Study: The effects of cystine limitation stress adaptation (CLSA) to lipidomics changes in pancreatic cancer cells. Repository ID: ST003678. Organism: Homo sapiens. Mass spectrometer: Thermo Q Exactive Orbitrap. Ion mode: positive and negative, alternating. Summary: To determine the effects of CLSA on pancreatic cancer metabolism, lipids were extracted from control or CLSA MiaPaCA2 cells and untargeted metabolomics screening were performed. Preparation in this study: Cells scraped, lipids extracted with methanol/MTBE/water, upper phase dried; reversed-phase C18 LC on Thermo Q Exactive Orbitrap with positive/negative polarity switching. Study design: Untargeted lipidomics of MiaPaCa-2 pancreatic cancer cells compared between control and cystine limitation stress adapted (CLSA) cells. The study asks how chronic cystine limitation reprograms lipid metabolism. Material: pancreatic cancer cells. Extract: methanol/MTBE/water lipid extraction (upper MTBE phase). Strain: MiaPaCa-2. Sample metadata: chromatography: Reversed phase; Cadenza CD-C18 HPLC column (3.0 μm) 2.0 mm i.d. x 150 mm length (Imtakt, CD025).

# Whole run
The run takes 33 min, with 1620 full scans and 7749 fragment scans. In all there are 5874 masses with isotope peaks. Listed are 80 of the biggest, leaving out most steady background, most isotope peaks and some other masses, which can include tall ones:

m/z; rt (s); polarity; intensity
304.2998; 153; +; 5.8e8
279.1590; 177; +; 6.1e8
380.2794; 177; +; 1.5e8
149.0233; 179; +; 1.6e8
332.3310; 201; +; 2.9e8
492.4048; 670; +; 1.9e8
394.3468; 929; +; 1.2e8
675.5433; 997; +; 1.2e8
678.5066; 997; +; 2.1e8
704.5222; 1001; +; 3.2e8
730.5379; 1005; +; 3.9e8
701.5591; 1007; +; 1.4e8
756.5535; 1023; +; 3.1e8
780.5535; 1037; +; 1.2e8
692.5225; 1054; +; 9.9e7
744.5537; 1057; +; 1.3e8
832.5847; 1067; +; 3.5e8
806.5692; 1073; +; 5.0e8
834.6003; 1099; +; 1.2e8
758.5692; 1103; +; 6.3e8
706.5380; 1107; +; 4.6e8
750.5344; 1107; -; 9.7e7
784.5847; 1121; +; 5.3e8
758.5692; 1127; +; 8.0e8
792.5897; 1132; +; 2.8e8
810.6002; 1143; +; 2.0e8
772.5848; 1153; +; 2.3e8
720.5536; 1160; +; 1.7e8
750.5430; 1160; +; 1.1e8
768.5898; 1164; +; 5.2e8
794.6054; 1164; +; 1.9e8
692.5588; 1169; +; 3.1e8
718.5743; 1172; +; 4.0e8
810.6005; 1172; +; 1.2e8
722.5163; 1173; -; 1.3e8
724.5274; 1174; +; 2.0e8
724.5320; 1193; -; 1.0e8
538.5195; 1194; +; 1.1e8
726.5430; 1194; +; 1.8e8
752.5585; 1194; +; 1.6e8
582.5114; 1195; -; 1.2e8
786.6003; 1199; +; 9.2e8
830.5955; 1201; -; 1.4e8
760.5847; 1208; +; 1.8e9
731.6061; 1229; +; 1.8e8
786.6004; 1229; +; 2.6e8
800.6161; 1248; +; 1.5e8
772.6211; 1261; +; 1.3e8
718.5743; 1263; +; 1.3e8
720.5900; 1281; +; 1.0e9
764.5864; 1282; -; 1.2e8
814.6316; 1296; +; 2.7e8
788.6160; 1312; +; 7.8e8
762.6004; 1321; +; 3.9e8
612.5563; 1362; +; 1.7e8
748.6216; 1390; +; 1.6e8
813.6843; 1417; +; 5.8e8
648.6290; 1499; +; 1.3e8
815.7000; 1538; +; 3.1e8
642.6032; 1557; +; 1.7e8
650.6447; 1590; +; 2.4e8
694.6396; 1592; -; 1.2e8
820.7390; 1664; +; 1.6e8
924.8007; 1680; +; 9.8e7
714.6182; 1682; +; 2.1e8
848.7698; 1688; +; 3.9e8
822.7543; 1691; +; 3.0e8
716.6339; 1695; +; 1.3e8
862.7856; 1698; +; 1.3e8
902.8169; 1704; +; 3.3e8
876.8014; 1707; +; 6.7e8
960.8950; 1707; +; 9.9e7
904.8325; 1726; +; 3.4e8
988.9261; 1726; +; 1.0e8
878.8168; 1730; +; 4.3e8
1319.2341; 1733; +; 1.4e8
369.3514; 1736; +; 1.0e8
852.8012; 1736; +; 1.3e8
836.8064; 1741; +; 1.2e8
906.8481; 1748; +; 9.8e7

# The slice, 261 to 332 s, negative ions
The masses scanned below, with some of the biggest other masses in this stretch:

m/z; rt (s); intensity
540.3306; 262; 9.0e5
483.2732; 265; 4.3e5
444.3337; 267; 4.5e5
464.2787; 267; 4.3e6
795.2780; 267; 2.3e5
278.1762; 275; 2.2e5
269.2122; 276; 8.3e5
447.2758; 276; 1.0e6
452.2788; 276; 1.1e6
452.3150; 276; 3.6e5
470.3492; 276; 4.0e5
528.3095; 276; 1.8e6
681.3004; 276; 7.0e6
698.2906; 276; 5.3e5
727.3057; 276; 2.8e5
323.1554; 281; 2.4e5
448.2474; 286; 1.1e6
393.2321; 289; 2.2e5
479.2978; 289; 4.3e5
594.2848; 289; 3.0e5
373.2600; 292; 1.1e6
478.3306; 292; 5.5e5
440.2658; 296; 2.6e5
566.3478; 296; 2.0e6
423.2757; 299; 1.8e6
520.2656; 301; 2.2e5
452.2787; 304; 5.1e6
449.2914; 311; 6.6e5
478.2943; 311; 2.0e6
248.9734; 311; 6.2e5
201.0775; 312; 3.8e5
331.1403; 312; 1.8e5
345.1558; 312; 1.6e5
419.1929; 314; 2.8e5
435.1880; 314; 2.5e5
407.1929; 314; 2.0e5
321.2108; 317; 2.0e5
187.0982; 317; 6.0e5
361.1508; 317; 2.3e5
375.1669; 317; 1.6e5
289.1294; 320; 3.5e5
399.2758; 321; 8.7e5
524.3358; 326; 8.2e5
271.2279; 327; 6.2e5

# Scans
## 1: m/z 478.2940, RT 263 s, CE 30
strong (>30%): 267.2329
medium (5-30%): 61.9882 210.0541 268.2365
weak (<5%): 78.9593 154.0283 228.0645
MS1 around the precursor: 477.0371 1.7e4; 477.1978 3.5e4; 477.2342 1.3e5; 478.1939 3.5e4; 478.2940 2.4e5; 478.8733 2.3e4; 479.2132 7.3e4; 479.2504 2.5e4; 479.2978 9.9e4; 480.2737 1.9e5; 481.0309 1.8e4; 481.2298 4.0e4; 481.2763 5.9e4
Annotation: Likely formula C23H46NO7P ([M-H]-, ion C23H45NO7P-). Likely class: Glycerophospholipids.
Possible structures for C23H46NO7P [M-H]- (probability):
CCCCCCCC=CCCCCCCCC(=O)OCC(O)COP(=O)(O)OCCNC (in silico) (0.13)
CCCCCCC1CC1CCCCCCCC(=O)OCC(O)COP(=O)(O)OCCNC (in silico) (0.03)
something else (0.84)
Fragment ions:
210.0541 = C6H13NO5P-
267.2329 = C17H31O2-

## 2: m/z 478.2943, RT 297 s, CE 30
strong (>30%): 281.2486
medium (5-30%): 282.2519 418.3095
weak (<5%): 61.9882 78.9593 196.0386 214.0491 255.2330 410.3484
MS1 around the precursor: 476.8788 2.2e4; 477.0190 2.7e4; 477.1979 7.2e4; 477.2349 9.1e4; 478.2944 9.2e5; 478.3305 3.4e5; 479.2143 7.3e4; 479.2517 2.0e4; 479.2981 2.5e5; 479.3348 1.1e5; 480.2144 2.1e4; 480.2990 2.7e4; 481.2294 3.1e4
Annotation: Fragments are those of a lysophosphatidylethanolamine. Mass fits LPE 18:1, C23H46NO7P, as [M-H]-.
Fragment ions:
281.2486 = C18H33O2-

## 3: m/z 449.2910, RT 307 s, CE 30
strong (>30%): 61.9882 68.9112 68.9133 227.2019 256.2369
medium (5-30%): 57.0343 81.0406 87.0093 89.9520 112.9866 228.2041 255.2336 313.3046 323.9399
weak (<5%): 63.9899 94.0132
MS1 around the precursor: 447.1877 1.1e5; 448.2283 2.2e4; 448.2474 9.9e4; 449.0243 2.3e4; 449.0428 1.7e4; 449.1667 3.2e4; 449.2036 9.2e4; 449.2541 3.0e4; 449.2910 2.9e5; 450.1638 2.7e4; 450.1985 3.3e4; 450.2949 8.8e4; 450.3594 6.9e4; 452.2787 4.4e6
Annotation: Ion formula probably C26H41O6-. Some main peaks are unassigned, so the spectrum may be mixed.

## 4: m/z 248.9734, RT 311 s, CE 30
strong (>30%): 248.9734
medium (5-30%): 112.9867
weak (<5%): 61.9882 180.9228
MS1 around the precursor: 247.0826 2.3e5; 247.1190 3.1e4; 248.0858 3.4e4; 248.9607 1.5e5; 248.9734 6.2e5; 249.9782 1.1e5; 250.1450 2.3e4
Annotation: Likely inorganic or metal-containing ion. This scan alone may not settle the call.

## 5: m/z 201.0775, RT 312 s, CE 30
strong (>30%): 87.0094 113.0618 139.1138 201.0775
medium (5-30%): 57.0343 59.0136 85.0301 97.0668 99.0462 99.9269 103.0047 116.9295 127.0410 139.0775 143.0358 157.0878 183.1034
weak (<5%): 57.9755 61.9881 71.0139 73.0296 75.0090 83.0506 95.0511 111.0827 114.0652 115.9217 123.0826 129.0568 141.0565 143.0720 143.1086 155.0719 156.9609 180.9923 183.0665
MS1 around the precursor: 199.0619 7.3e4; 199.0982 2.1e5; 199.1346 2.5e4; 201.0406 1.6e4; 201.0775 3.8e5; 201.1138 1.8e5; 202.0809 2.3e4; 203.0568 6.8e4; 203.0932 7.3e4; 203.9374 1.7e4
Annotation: Ion formula probably C9H13O5-.
Fragment ions:
57.0343 = C3H5O-
59.0136 = C2H3O2-
85.0301 = C4H5O2-
87.0094 = C3H3O3-
97.0668 = C6H9O-
103.0047 = C3H3O4- loss of C6H10O
113.0618 = C6H9O2- loss of C3H4O3
127.0410 = C6H7O3- loss of C3H6O2
139.0775 = C8H11O2- loss of CH2O3
143.0358 = C6H7O4- loss of C3H6O
157.0878 = C8H13O3- loss of CO2
201.0775 = C9H13O5- precursor

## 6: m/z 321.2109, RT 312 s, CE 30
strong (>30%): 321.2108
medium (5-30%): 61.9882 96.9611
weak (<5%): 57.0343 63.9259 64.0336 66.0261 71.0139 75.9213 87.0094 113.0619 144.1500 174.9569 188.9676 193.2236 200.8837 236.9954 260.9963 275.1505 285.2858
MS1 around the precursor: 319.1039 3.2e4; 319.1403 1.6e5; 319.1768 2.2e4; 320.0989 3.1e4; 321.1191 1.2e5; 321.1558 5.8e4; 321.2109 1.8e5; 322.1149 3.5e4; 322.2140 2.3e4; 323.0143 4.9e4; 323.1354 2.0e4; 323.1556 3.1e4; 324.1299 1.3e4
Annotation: Ion formula probably C16H33O4S-. This spectrum alone may not be enough to confirm it.

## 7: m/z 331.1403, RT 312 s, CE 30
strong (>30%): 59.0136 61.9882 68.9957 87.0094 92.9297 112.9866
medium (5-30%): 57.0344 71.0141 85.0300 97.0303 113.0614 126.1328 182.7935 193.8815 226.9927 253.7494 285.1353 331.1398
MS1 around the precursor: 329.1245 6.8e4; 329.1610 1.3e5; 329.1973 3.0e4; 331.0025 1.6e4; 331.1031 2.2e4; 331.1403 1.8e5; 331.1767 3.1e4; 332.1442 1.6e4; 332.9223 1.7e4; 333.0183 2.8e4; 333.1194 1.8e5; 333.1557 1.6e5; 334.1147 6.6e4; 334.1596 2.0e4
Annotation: Precursor loses CH2O2 to 285.1353. Fragments with one fitting formula: 113.0614 C6H9O2-, 87.0094 C3H3O3-, 85.0300 C4H5O2-, 71.0141 C3H3O2-, 59.0136 C2H3O2-, 57.0344 C3H5O-. No formula scored well. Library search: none.

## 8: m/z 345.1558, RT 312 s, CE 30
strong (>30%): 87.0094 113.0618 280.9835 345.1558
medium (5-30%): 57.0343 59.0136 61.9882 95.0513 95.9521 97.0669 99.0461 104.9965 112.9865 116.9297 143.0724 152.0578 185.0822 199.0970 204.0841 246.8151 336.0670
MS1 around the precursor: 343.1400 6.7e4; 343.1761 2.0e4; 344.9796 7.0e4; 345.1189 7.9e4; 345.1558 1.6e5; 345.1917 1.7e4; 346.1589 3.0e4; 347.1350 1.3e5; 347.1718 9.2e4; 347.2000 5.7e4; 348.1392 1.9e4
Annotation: Ion formula probably C16H25O8-. This spectrum alone may not be enough to confirm it. The spectrum may be mixed.
Fragment ions:
57.0343 = C3H5O-
59.0136 = C2H3O2-
87.0094 = C3H3O3-
95.0513 = C6H7O-
97.0669 = C6H9O-
99.0461 = C5H7O2-
113.0618 = C6H9O2-
143.0724 = C7H11O3-
185.0822 = C9H13O4-
199.0970 = C10H15O4-
345.1558 = C16H25O8- precursor

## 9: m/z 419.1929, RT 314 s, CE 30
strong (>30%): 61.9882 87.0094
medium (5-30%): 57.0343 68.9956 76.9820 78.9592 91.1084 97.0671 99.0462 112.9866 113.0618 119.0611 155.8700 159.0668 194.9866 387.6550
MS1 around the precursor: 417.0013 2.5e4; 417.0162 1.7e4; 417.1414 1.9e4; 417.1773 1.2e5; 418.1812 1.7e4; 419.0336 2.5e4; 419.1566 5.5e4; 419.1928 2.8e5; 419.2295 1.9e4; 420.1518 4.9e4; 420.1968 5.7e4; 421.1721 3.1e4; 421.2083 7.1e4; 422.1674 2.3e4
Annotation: Likely magnesium adduct ion: MgC18H34NO6Cl-.

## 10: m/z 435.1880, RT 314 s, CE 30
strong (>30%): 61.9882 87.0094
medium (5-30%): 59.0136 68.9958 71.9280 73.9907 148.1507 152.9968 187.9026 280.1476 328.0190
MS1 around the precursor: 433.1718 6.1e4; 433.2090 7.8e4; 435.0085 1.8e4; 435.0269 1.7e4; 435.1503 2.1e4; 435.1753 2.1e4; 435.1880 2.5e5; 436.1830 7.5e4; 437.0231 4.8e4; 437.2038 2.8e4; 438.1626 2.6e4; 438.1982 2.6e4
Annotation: Fragments with one fitting formula: 87.0094 C3H3O3-, 59.0136 C2H3O2-. No formula scored well. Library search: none.

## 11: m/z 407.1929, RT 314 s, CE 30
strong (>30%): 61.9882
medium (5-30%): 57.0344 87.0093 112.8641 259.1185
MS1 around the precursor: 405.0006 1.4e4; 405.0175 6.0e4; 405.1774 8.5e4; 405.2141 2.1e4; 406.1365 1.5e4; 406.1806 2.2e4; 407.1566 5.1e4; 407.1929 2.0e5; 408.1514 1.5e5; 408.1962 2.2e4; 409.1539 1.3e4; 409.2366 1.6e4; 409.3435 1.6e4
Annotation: Fragments with one fitting formula: 87.0093 C3H3O3-, 57.0344 C3H5O-. Candidate ion formulas, none certain: C19H27N4O6-, score 0.13. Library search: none.

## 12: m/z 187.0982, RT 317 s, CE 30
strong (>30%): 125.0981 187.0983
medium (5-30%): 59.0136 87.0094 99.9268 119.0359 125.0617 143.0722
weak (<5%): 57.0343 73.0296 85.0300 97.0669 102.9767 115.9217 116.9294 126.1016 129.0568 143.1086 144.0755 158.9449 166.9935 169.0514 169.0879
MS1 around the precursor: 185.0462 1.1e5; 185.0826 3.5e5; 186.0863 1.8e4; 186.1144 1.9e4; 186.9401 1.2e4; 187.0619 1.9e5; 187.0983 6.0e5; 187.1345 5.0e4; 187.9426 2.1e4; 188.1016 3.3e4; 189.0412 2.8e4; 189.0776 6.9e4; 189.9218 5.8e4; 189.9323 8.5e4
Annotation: Ion formula probably C9H15O4-. This spectrum alone may not be enough to confirm it.
Fragment ions:
59.0136 = C2H3O2-
87.0094 = C3H3O3-
119.0359 = C4H7O4- loss of C5H8
125.0617 = C7H9O2- loss of C2H6O2
125.0981 = C8H13O- loss of CH2O3
143.0722 = C7H11O3- loss of C2H4O
187.0983 = C9H15O4- precursor

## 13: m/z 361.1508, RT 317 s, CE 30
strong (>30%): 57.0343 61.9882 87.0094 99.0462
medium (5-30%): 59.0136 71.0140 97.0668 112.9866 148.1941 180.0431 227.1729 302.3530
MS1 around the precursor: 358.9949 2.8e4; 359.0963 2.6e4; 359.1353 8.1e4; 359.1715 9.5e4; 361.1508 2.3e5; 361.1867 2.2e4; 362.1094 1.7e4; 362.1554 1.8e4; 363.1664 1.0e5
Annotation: Fragments with one fitting formula: 87.0094 C3H3O3-, 71.0140 C3H3O2-, 59.0136 C2H3O2-, 57.0343 C3H5O-. No formula scored well. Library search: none.

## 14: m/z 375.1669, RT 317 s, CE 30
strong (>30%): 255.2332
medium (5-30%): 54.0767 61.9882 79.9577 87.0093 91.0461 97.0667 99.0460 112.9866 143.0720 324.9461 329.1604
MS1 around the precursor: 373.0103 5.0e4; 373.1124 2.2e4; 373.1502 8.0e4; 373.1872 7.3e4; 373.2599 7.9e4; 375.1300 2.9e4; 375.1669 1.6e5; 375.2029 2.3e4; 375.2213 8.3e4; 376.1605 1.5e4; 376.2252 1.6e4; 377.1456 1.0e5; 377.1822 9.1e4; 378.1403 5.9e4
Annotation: Fragments with one fitting formula: 143.0720 C7H11O3-, 87.0093 C3H3O3-. No formula scored well. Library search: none.

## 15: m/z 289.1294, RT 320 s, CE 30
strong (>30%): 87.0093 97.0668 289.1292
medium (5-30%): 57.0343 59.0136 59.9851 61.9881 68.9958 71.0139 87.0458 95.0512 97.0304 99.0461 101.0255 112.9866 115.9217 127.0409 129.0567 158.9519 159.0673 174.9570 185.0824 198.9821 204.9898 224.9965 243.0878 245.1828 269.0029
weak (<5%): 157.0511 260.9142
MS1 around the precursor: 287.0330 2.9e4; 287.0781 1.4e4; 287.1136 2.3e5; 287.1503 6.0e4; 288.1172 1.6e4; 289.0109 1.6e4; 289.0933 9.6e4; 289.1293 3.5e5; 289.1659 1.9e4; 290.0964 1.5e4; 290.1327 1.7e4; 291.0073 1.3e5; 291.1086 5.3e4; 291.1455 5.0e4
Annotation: Ion formula probably C13H21O7-.
Fragment ions:
57.0343 = C3H5O-
59.0136 = C2H3O2-
71.0139 = C3H3O2-
87.0093 = C3H3O3-
87.0458 = C4H7O2-
95.0512 = C6H7O-
97.0304 = C5H5O2-
97.0668 = C6H9O-
99.0461 = C5H7O2-
127.0409 = C6H7O3-
129.0567 = C6H9O3-
157.0511 = C7H9O4-
159.0673 = C7H11O4-
185.0824 = C9H13O4-
243.0878 = C11H15O6- loss of C2H6O
289.1292 = C13H21O7- precursor

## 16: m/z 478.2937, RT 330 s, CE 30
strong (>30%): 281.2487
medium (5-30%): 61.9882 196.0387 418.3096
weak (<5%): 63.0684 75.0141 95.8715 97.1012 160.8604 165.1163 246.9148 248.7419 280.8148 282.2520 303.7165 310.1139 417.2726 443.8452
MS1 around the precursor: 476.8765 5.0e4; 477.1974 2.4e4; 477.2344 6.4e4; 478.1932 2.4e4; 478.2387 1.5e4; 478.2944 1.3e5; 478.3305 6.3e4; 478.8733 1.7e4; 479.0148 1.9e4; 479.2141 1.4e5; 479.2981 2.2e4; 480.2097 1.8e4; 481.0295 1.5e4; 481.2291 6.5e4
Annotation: Ion formula C23H45NO7P-; adduct and structure open. Likely class: Glycerophospholipids.
Fragment ions:
196.0387 = C5H11NO5P-
281.2487 = C18H33O2-

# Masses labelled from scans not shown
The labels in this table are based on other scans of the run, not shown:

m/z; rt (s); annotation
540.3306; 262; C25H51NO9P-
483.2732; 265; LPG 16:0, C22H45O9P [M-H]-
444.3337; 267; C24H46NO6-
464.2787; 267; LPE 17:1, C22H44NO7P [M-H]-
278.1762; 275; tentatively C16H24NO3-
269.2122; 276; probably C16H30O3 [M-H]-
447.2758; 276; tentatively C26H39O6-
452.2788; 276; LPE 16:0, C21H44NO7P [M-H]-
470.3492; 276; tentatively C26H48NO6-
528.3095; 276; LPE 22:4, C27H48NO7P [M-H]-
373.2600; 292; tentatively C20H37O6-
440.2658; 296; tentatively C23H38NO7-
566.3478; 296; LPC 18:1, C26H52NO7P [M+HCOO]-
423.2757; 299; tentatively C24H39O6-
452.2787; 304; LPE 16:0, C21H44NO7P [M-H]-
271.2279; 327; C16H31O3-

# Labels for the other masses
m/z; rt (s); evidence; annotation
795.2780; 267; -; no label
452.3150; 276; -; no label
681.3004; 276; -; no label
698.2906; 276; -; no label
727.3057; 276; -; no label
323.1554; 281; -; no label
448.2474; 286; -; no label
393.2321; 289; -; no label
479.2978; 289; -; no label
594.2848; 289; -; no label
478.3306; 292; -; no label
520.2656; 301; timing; probably [M-H+HCOONa]- of the molecule that gives 452.2787 (LPE 16:0)
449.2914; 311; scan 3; tentatively C26H41O6- (the spectrum may be mixed)
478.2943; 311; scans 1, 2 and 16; LPE 18:1, C23H46NO7P [M-H]-
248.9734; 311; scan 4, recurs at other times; probably an inorganic or metal-containing ion (perhaps background, or a peak's tail)
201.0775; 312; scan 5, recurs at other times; tentatively C9H13O5- (perhaps background, or a peak's tail)
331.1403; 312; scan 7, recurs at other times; no label (perhaps background, or a peak's tail)
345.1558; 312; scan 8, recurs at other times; tentatively C16H25O8- (the spectrum may be mixed) (perhaps background, or a peak's tail)
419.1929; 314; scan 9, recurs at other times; probably a magnesium adduct ion (perhaps background, or a peak's tail)
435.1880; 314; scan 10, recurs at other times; no label (perhaps background, or a peak's tail)
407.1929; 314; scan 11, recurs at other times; no label (perhaps background, or a peak's tail)
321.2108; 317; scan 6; tentatively C16H33O4S-
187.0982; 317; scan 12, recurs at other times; tentatively C9H15O4- (perhaps background, or a peak's tail)
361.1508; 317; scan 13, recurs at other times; no label (perhaps background, or a peak's tail)
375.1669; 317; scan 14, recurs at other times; no label (perhaps background, or a peak's tail)
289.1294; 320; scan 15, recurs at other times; tentatively C13H21O7- (perhaps background, or a peak's tail)
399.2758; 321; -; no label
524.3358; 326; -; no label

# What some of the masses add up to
- At 304 s, 2 masses probably come from one molecule, LPE 16:0 (C21H44NO7P): 452.2787 [M-H]- and 520.2656 [M-H+HCOONa]-.